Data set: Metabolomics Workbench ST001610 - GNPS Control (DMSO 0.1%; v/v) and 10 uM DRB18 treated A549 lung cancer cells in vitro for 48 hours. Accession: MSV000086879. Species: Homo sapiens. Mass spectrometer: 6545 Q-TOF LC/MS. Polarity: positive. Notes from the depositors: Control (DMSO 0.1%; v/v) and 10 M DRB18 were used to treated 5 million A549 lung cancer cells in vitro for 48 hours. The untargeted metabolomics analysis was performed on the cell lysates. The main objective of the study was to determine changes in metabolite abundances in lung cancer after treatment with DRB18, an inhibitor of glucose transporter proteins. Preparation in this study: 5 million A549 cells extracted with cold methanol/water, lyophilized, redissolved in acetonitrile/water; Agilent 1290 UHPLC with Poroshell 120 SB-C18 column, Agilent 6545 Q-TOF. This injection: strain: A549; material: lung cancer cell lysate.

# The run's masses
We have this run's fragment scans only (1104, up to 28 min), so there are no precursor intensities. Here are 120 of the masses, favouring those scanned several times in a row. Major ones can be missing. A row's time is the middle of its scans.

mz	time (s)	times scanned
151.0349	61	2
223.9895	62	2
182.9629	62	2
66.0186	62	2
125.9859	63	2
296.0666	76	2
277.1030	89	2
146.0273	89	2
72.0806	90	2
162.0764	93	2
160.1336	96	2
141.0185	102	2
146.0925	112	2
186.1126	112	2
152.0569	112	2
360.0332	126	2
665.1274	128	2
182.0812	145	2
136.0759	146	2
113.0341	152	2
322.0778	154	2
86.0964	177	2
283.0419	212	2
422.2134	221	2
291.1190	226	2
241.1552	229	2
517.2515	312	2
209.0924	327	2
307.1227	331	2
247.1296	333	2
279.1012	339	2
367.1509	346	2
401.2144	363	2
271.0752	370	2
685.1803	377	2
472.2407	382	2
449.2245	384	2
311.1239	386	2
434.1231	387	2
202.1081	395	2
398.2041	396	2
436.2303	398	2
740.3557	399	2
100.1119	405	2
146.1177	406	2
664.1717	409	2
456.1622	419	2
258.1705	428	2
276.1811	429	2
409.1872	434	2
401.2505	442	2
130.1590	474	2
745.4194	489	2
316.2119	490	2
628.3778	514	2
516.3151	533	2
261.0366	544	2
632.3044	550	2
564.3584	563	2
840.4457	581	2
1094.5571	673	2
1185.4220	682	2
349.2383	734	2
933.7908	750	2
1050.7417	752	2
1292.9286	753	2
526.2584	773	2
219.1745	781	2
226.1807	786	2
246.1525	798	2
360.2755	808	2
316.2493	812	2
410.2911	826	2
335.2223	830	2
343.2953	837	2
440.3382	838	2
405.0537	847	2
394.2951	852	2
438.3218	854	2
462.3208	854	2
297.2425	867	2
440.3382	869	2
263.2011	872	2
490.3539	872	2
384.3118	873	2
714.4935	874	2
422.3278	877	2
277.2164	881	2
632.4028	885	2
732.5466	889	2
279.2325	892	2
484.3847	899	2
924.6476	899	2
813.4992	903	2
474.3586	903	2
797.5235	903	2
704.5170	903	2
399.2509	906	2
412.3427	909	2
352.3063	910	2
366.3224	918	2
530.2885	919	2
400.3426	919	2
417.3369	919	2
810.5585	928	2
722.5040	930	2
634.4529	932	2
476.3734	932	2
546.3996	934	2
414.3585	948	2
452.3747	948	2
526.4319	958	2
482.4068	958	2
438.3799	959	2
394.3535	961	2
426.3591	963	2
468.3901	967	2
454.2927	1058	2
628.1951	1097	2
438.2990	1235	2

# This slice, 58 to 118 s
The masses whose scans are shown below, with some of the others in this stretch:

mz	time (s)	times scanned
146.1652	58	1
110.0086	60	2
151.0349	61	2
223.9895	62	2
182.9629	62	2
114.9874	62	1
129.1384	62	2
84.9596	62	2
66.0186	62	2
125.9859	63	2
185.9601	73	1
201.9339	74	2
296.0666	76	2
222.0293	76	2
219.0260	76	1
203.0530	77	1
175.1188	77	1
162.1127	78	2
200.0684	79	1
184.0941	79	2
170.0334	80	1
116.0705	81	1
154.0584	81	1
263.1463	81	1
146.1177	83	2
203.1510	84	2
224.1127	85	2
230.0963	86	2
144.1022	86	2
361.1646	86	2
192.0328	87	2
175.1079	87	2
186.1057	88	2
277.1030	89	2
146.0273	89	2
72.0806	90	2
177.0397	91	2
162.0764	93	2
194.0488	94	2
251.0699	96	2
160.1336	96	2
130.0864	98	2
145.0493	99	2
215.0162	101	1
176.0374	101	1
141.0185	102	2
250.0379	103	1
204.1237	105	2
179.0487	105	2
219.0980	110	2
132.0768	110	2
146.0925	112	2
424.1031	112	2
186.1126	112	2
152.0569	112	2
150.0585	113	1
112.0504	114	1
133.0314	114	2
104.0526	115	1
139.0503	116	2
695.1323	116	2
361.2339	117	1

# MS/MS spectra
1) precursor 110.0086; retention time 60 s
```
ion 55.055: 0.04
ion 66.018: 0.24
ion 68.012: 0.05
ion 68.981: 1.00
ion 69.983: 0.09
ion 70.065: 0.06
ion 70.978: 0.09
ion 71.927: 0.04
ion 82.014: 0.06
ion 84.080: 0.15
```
Reads as inorganic or metal-containing ion. Estimated probability 0.80.

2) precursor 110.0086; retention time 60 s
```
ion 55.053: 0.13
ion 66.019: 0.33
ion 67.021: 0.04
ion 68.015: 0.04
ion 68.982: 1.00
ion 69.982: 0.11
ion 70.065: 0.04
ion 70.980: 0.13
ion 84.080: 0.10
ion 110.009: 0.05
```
Reads as inorganic or metal-containing ion. Estimated probability 0.80.

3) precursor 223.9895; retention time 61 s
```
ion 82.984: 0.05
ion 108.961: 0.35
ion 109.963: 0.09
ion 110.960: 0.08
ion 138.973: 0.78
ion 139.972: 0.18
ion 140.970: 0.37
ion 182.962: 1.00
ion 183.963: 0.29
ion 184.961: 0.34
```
Reads as inorganic or metal-containing ion. Estimated probability 0.80.

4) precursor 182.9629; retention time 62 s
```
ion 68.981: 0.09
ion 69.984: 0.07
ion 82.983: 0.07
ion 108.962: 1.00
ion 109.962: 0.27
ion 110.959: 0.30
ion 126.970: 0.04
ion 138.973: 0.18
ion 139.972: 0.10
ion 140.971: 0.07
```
Reads as inorganic or metal-containing ion. Estimated probability 0.80.

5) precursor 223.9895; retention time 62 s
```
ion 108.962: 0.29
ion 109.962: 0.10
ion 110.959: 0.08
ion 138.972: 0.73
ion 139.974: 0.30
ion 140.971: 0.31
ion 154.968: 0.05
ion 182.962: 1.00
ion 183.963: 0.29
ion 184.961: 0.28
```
Reads as inorganic or metal-containing ion. Estimated probability 0.80.

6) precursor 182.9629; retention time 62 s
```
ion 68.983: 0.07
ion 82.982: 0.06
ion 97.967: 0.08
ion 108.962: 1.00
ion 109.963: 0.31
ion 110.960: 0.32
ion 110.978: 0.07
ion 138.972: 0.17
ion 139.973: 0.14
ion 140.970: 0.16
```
Reads as inorganic or metal-containing ion. Estimated probability 0.80.

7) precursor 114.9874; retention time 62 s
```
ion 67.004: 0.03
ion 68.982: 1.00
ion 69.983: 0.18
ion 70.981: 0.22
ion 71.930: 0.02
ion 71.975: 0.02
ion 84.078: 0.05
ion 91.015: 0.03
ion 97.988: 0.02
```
Reads as inorganic or metal-containing ion. Estimated probability 0.80.

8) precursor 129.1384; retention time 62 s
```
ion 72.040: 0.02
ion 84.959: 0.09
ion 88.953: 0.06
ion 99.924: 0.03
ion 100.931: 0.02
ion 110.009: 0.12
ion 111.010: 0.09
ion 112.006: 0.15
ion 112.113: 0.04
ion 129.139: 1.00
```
Tentative composition C7H17N2+.

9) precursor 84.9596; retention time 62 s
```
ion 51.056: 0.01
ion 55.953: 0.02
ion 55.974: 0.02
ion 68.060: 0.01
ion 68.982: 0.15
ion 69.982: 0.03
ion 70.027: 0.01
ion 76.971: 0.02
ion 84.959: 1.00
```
Reads as inorganic or metal-containing ion. Estimated probability 0.80.

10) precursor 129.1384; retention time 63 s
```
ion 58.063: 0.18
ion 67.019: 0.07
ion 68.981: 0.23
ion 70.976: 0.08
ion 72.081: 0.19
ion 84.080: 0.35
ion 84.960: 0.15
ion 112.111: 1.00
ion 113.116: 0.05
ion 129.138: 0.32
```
Tentative composition C7H17N2+. This ion alone may not settle the call.

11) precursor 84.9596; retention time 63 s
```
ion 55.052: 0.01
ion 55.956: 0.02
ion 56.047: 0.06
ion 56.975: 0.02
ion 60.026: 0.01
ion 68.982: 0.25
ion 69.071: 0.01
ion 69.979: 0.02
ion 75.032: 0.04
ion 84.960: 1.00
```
Reads as inorganic or metal-containing ion. Estimated probability 0.80.

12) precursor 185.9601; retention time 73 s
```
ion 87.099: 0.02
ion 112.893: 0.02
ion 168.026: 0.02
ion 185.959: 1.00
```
Reads as inorganic or metal-containing ion. This scan alone may not settle the call. Estimated probability 0.75.

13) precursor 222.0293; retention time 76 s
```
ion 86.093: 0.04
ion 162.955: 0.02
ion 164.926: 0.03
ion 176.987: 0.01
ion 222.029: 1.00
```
Reads as inorganic or metal-containing ion. Estimated probability 0.80.

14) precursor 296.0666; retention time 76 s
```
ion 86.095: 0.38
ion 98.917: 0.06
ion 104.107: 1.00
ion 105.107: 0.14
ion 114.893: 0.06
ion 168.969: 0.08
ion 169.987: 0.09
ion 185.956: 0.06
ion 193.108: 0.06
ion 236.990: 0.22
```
Likely Glycero-3-phosphocholine, C[N+](C)(C)CCOP(=O)([O-])OCC(O)CO (C8H20NO6P, [M+K]+). Estimated probability 0.81. Class: Glycerophospholipids. This scan alone may not settle the call.
Peak assignments:
  104.107: C5H14NO+ choline
Chance of each structure for C8H20NO6P [M+K]+:
  Glycero-3-phosphocholine, C[N+](C)(C)CCOP(=O)([O-])OCC(O)CO: 81%
  something else: 19%

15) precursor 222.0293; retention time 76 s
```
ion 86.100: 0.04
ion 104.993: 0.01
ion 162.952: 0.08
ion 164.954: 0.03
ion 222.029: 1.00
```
Reads as inorganic or metal-containing ion. Estimated probability 0.80.

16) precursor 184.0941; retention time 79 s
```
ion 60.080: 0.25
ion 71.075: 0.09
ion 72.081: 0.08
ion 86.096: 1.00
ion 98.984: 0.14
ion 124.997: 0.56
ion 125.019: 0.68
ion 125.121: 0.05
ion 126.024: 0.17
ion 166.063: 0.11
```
Ion formula C7H15NNaO3+; adduct and structure open. This ion alone may not settle the call.

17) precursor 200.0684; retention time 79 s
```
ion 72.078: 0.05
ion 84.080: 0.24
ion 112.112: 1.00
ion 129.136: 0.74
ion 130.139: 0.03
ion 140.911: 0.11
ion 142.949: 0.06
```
Ion C7H15KNO3+, likely [M+K]+ of C7H15NO3; structure open. This ion alone may not settle the call. Estimated probability 0.82.
Peak assignments:
  84.080: C5H10N+

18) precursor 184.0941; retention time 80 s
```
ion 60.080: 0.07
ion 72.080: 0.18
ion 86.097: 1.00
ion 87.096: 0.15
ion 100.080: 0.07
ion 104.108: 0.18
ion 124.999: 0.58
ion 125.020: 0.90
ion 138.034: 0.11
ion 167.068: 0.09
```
Comes out with scan 17, and together they fit one molecule, C7H15NO3, as [M+K]+ there and [M+Na]+ here. So this ion is probably C7H15NNaO3+.
Peak assignments:
  167.068: C7H12NaO3+ (loss of NH3)
  125.020: C4H6NaO3+ (loss of C3H9N)
  86.097: C5H12N+ (loss of C2H3NaO3)
  72.080: C4H10N+
  60.080: C3H10N+

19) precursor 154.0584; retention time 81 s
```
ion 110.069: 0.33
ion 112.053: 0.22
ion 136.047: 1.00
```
Tentative composition C4H9N3NaO2+. This scan alone may not settle the call.

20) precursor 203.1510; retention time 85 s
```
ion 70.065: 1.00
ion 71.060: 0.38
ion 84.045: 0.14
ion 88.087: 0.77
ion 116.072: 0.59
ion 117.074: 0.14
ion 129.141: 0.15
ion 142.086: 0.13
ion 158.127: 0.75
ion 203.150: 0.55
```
Tentatively Symmetric dimethylarginine, CN=C(NC)NCCCC(N)C(=O)O (C8H18N4O2, [M+H]+). Estimated probability 0.50. Class: Carboxylic acids and derivatives.
Peak assignments:
  203.150: precursor
  142.086: C7H12NO2+ (loss of CH7N3)
  88.087: C3H10N3+
  84.045: C4H6NO+
  71.060: C3H7N2+
  70.065: C4H8N+
Chance of each structure for C8H18N4O2 [M+H]+:
  Symmetric dimethylarginine, CN=C(NC)NCCCC(N)C(=O)O: 50%
  N,N-dimethylarginine, [H]N=C(NCCCC(N)C(=O)O)N(C)C: 12%
  something else: 38%

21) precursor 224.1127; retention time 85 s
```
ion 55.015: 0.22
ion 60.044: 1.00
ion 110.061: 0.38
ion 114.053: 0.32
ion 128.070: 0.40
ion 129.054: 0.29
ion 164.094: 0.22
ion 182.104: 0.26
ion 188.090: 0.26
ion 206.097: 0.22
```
Tentative composition C8H18NO6+. The call may need more than this one scan.

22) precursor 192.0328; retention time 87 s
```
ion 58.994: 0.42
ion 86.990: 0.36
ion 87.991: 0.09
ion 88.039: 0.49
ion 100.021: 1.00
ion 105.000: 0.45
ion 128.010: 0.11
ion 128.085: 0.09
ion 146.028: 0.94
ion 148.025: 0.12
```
Tentatively 2-methyl-1,3-thiazolidine-2,4-dicarboxylic acid, CC1(C(=O)O)NC(C(=O)O)CS1 (C6H9NO4S, [M+H]+). Estimated probability 0.51. Class: Carboxylic acids and derivatives.
Peak assignments:
  128.010: C5H4O4+•
  105.000: C3H5O2S+ (loss of C3H5NO2)
  100.021: C4H6NS+ (loss of C2H4O4)
  88.039: C3H6NO2+
  86.990: C3H3OS+
  58.994: C2H3S+
Chance of each structure for C6H9NO4S [M+H]+:
  2-methyl-1,3-thiazolidine-2,4-dicarboxylic acid, CC1(C(=O)O)NC(C(=O)O)CS1: 51%
  2-(carboxymethyl)-1,3-thiazolidine-4-carboxylic acid, O=C(O)CC1NC(C(=O)O)CS1: 6%
  thiomorpholine-3,5-dicarboxylic acid, O=C(O)C1CSCC(C(=O)O)N1: 6%
  thiomorpholine-2,5-dicarboxylic acid, O=C(O)C1CSC(C(=O)O)CN1: 5%
  2-methyl-1,3-thiazolidine-2,5-dicarboxylic acid, CC1(C(=O)O)NCC(C(=O)O)S1: 4%
  something else: 28%

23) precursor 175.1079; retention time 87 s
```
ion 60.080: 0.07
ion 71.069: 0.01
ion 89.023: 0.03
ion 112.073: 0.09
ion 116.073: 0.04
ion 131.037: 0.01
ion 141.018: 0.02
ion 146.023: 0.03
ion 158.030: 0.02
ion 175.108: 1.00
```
Tentative composition C7H15N2O3+. This scan alone may not settle the call.

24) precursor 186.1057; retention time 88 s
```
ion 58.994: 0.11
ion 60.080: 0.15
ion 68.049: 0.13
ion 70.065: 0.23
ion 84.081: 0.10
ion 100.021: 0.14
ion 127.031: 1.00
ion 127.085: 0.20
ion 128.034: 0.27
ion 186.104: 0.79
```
Mass differences fit C3H9N to 127.031. Low-mass fragments fit 84.081 C5H10N+, 70.065 C4H8N+, 68.049 C4H6N+, 60.080 C3H10N+. Often a marker: 70.065 (proline immonium); isomers are possible.

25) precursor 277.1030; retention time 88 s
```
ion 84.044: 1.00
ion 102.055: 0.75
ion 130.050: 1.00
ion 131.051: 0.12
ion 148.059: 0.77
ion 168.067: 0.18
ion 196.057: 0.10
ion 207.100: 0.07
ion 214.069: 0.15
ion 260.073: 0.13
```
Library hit: .gamma.-Glutamyl-L-glutamic Acid; C10H16N2O7; [M+H]+; NC(CCC(=O)NC(CCC(=O)O)C(=O)O)C(=O)O. Isomers are not excluded.
Peak assignments:
  130.050: C5H8NO3+
  102.055: C4H8NO2+
  84.044: C4H6NO+

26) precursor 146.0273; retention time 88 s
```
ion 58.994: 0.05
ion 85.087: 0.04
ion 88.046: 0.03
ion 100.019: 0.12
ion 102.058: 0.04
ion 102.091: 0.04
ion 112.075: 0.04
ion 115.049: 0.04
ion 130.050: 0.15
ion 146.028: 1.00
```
Ion formula C5H8NO2S+; adduct and structure open. This scan alone may not settle the call.

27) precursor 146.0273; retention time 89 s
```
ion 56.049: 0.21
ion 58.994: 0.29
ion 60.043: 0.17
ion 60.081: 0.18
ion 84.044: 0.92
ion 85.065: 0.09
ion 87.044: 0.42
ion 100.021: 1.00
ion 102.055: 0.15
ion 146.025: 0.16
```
Ion formula C5H8NO2S+; adduct and structure open. Estimated probability 1.00. Class: Carboxylic acids and derivatives. Possibly formed in the source.
Peak assignments:
  146.025: precursor
  102.055: C4H8NO2+ (loss of CS)
  100.021: C4H6NS+ (loss of CH2O2)
  87.044: C4H7O2+ (loss of CHNS)
  84.044: C4H6NO+ (loss of CH2OS)
  60.043: C2H6NO+ (loss of C3H2OS)
  56.049: C3H6N+ (loss of C2H2O2S)

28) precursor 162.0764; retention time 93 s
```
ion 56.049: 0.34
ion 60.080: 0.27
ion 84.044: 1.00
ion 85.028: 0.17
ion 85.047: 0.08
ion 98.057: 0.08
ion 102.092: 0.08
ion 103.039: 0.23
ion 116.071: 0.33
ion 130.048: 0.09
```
Level 3: C6H11NO4 | [M+H]+ | Glutamic acid gamma methyl ester or isomer | COC(=O)CCC(N)C(=O)O.
Peak assignments:
  116.071: C5H10NO2+ (loss of CH2O2)
  103.039: C4H7O3+ (loss of C2H5NO)
  85.028: C4H5O2+ (loss of C2H7NO2)
  84.044: C4H6NO+ (loss of C2H6O3)
  56.049: C3H6N+

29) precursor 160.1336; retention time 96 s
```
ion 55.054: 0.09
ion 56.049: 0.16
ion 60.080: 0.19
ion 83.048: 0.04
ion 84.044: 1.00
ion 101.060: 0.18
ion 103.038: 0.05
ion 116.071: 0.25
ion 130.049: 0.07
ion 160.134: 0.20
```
Ion formula C8H18NO2+; adduct and structure open. Estimated probability 1.00.
Peak assignments:
  160.134: precursor
  116.071: C5H10NO2+ (loss of C3H8)
  101.060: C5H9O2+ (loss of C3H9N)
  84.044: C4H6NO+
  83.048: C5H7O+
  60.080: C3H10N+
  56.049: C3H6N+
  55.054: C4H7+

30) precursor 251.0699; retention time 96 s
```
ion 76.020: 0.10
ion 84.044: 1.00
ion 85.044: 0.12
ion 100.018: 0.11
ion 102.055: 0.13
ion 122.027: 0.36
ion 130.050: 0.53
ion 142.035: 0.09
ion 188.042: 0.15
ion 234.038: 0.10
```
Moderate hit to gamma-Glutamylcysteine, NC(CCC(=O)NC(CS)C(=O)O)C(=O)O; C8H14N2O5S as [M+H]+. The formula is firmer than the structure.
Peak assignments:
  188.042: C6H8N2O5+•
  130.050: C5H8NO3+
  122.027: C3H8NO2S+
  102.055: C4H8NO2+
  84.044: C4H6NO+

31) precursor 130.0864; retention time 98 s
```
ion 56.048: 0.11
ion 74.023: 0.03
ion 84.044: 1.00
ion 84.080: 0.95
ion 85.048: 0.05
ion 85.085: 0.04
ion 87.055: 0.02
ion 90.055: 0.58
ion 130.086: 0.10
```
Ion formula C6H12NO2+; adduct and structure open. Estimated probability 1.00. Class: Carboxylic acids and derivatives.
Peak assignments:
  130.086: precursor
  90.055: C3H8NO2+ (loss of C3H4)
  84.080: C5H10N+ (loss of CH2O2)
  84.044: C4H6NO+ (loss of C2H6O)

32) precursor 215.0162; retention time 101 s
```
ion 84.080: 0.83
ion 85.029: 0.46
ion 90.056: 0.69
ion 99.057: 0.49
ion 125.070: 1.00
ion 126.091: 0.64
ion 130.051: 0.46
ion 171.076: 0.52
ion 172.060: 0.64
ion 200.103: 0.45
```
Unassigned.

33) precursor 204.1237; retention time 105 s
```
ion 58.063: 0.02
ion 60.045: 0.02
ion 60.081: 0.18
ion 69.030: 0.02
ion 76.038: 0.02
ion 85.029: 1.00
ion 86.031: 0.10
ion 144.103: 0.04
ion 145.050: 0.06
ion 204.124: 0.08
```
Tentative composition C9H18NO4+. This ion alone may not settle the call. Estimated probability 0.54.
Peak assignments:
  204.124: precursor
  145.050: C6H9O4+ (loss of C3H9N)
  85.029: C4H5O2+
  60.081: C3H10N+

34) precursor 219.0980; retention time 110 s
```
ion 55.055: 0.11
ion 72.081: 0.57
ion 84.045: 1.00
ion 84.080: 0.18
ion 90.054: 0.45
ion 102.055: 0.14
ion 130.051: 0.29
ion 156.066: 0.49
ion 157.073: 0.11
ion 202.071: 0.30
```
Ion C8H15N2O5+, likely [M+H]+ of C8H14N2O5; structure open. Estimated probability 0.98. Class: Carboxylic acids and derivatives.
Peak assignments:
  202.071: C8H12NO5+ (loss of NH3)
  102.055: C4H8NO2+
  90.054: C3H8NO2+
  84.080: C5H10N+
  84.045: C4H6NO+
  72.081: C4H10N+
  55.055: C4H7+
Chance of each structure for C8H14N2O5 [M+H]+:
  CC(NC(=O)CCC(N)C(=O)O)C(=O)O: 37%
  something else: 63%

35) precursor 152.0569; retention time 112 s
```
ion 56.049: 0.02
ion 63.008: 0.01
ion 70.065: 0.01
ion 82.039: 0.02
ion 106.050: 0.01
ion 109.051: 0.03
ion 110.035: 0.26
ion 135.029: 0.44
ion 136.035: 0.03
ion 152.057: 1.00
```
Ion formula C5H6N5O+; adduct and structure open. Estimated probability 1.00.
Peak assignments:
  152.057: precursor
  135.029: C5H3N4O+ (loss of NH3)
  110.035: C4H4N3O+ (loss of CH2N2)
  109.051: C4H5N4+ (loss of HNCO)

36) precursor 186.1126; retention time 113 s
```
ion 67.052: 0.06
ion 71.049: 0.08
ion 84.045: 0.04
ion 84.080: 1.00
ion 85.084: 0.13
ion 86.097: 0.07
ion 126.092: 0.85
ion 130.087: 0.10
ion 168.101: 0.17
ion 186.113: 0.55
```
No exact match. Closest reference: 1-acetylpiperidine-2-carboxylic acid, CC(=O)N1CCCCC1C(=O)O ([M+H]+ 172.0968), shifted by +14.0157 (+CH2). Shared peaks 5, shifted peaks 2. Formula C9H15NO3, [M+H]+. Probably one more CH2 (methylated form or homolog); the site is not known. Treat the relationship as a lead only.
Peak assignments:
  186.113: precursor
  168.101: C9H14NO2+ (loss of H2O)
  130.087: C6H12NO2+ (loss of C3H4O)
  126.092: C7H12NO+ (loss of C2H4O2)
  84.080: C5H10N+

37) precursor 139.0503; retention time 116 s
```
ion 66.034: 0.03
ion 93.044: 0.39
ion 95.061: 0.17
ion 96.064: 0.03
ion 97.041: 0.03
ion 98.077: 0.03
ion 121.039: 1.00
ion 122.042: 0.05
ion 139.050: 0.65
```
[M+H]+, C6H6N2O2, O=C(O)C=Cc1c[nH]cn1, Urocanic acid [level 2].
Peak assignments:
  139.050: precursor
  121.039: C6H5N2O+ (loss of H2O)
  95.061: C5H7N2+ (loss of CO2)
  93.044: C5H5N2+ (loss of CH2O2)
  66.034: C4H4N+ (loss of C2H3NO2)

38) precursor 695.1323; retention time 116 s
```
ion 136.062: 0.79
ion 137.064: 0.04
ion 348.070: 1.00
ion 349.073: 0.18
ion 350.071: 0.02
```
Ion formula C20H29N10O14P2+; adduct and structure open. Estimated probability 0.98. Class: Purine nucleotides.
Peak assignments:
  136.062: C5H6N5+

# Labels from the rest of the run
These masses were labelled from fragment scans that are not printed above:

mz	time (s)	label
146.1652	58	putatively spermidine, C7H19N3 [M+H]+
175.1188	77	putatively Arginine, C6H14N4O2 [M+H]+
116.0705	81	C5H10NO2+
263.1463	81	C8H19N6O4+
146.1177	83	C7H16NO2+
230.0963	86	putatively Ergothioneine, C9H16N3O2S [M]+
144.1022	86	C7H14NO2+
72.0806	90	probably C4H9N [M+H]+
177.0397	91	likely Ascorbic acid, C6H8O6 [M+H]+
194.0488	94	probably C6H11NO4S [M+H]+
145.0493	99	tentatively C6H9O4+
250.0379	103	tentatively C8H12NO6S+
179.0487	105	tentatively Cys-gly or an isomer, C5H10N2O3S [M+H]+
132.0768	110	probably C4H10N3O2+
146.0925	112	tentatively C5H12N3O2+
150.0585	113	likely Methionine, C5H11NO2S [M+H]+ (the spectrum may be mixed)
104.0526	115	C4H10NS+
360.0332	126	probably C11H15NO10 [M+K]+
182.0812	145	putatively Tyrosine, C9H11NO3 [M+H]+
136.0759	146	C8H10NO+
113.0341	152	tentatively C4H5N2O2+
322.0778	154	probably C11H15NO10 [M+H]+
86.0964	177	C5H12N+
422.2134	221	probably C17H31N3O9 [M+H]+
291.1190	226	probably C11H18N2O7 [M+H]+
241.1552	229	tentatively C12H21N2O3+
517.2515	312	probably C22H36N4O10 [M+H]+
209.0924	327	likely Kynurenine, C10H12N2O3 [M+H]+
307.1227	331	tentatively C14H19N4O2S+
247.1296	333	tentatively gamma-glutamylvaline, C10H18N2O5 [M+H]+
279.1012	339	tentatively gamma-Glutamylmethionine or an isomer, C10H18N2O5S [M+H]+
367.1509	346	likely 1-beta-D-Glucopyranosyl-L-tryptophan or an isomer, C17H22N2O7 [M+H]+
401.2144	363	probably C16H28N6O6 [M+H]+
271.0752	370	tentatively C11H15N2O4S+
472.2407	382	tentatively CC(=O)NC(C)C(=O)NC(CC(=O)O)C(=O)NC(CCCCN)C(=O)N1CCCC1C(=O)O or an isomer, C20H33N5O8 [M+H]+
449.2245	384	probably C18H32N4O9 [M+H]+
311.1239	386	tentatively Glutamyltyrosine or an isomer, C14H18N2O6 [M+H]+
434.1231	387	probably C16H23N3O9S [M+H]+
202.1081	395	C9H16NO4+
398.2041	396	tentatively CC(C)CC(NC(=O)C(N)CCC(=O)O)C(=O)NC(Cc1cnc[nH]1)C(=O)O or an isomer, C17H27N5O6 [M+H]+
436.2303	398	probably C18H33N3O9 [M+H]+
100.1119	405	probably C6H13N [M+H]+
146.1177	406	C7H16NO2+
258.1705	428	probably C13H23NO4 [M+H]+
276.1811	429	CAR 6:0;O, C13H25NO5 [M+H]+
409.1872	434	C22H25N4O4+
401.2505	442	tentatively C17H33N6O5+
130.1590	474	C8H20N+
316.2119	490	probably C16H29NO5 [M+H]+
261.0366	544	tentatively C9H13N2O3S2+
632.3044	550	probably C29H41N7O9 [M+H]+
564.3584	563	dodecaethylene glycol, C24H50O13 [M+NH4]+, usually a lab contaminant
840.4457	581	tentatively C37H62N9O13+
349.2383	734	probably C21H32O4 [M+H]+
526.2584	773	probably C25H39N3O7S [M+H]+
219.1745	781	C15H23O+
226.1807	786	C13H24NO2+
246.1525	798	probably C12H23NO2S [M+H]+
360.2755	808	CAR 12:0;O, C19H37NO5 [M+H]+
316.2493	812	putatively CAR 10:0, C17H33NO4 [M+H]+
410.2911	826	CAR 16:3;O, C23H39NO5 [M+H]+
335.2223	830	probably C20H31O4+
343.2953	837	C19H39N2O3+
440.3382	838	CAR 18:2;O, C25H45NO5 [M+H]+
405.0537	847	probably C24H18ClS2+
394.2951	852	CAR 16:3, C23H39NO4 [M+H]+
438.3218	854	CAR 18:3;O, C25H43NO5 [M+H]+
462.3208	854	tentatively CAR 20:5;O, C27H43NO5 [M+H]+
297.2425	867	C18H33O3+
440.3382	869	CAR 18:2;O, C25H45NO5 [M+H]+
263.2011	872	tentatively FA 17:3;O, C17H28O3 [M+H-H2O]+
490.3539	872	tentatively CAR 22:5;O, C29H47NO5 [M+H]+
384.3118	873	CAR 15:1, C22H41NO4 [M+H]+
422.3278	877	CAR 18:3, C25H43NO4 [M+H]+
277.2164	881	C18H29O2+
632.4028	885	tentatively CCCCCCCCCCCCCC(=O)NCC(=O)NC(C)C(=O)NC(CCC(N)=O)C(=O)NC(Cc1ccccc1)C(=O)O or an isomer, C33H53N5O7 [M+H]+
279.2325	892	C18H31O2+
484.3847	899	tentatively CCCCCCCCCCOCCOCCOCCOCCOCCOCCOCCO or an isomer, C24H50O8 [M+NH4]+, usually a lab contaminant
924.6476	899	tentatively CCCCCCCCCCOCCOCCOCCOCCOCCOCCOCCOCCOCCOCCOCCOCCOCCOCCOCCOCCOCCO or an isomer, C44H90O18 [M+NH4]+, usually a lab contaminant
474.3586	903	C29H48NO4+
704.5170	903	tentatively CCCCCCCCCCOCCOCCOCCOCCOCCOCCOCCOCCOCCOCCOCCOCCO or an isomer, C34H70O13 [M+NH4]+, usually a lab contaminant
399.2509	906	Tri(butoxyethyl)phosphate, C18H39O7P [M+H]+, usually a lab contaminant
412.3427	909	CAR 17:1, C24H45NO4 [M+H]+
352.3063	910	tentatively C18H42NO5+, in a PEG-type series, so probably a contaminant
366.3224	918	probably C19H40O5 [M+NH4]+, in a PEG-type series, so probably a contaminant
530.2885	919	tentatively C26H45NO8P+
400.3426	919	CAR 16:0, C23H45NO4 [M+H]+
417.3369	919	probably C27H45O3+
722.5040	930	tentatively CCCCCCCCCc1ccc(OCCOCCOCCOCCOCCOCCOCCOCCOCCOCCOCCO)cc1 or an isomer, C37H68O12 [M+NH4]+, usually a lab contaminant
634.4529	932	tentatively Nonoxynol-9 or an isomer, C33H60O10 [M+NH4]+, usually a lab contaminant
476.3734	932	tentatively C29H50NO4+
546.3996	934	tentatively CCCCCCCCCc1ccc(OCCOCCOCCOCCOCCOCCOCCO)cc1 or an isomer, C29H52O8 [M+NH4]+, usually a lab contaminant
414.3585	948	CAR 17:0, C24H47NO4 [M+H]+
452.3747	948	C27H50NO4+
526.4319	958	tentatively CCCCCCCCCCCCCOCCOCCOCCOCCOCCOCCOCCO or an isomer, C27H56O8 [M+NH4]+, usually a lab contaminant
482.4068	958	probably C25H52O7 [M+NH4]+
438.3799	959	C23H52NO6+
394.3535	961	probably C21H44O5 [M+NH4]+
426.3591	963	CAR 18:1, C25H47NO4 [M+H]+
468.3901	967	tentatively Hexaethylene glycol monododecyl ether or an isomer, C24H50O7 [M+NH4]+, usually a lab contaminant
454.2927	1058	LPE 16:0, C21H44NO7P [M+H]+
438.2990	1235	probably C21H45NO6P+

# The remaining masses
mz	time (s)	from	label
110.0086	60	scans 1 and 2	probably an inorganic or metal-containing ion
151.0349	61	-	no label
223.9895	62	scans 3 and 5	probably an inorganic or metal-containing ion
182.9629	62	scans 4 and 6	probably an inorganic or metal-containing ion
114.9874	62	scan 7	probably an inorganic or metal-containing ion
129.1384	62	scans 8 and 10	tentatively C7H17N2+
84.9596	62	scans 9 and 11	probably an inorganic or metal-containing ion
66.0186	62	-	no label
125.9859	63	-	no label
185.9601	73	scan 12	probably an inorganic or metal-containing ion
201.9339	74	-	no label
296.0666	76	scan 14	likely Glycero-3-phosphocholine, C8H20NO6P [M+K]+
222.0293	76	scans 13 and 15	probably an inorganic or metal-containing ion
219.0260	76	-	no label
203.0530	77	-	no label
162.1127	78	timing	probably [M+H]+ of the molecule that gives 184.0941 (C7H15NO3)
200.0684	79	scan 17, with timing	probably [M+K]+ of the molecule that gives 184.0941 (C7H15NO3)
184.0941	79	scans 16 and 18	probably C7H15NO3 [M+Na]+
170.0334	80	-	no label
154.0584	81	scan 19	tentatively C4H9N3NaO2+
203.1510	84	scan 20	tentatively Symmetric dimethylarginine, C8H18N4O2 [M+H]+
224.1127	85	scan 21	tentatively C8H18NO6+
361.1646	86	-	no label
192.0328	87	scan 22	tentatively 2-methyl-1,3-thiazolidine-2,4-dicarboxylic acid, C6H9NO4S [M+H]+
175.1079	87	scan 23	tentatively C7H15N2O3+
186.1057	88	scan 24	no label
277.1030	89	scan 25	putatively .gamma.-Glutamyl-L-glutamic Acid, C10H16N2O7 [M+H]+
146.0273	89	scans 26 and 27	probably C5H8NO2S+
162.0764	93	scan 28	tentatively Glutamic acid gamma methyl ester or an isomer, C6H11NO4 [M+H]+
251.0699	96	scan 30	tentatively gamma-Glutamylcysteine or an isomer, C8H14N2O5S [M+H]+
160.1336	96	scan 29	C8H18NO2+
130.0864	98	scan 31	C6H12NO2+
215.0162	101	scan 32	no label
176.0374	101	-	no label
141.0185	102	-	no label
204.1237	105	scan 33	tentatively C9H18NO4+
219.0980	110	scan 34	probably C8H14N2O5 [M+H]+
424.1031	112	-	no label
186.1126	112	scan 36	probably C9H15NO3 [M+H]+
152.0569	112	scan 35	C5H6N5O+
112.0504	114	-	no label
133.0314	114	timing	probably [M+H-NH3]+ of the molecule that gives 150.0585 (likely Methionine)
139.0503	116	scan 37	putatively Urocanic acid, C6H6N2O2 [M+H]+
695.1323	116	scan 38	C20H29N10O14P2+
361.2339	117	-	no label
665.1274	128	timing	probably [2M+Na]+ of the molecule that gives 360.0332 (C11H15NO10)
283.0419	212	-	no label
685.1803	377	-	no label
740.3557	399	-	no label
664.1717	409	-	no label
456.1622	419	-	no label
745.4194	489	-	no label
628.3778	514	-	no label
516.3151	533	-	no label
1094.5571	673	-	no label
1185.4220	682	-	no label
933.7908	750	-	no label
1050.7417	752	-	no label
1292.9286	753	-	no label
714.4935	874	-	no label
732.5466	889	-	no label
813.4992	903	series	likely an ethoxylated polymer, one of a series with steps of C2H4O
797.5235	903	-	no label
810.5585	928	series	likely an ethoxylated polymer, one of a series with steps of C2H4O
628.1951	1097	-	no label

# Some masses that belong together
- At 79 s, 3 masses probably come from one molecule, C7H15NO3: 184.0941 [M+Na]+, 162.1127 [M+H]+ and 200.0684 [M+K]+.
- At 113 s, 2 masses probably come from one molecule, likely Methionine (C5H11NO2S): 150.0585 [M+H]+ and 133.0314 [M+H-NH3]+.
- At 126 s, 2 masses probably come from one molecule, C11H15NO10: 360.0332 [M+K]+ and 665.1274 [2M+Na]+.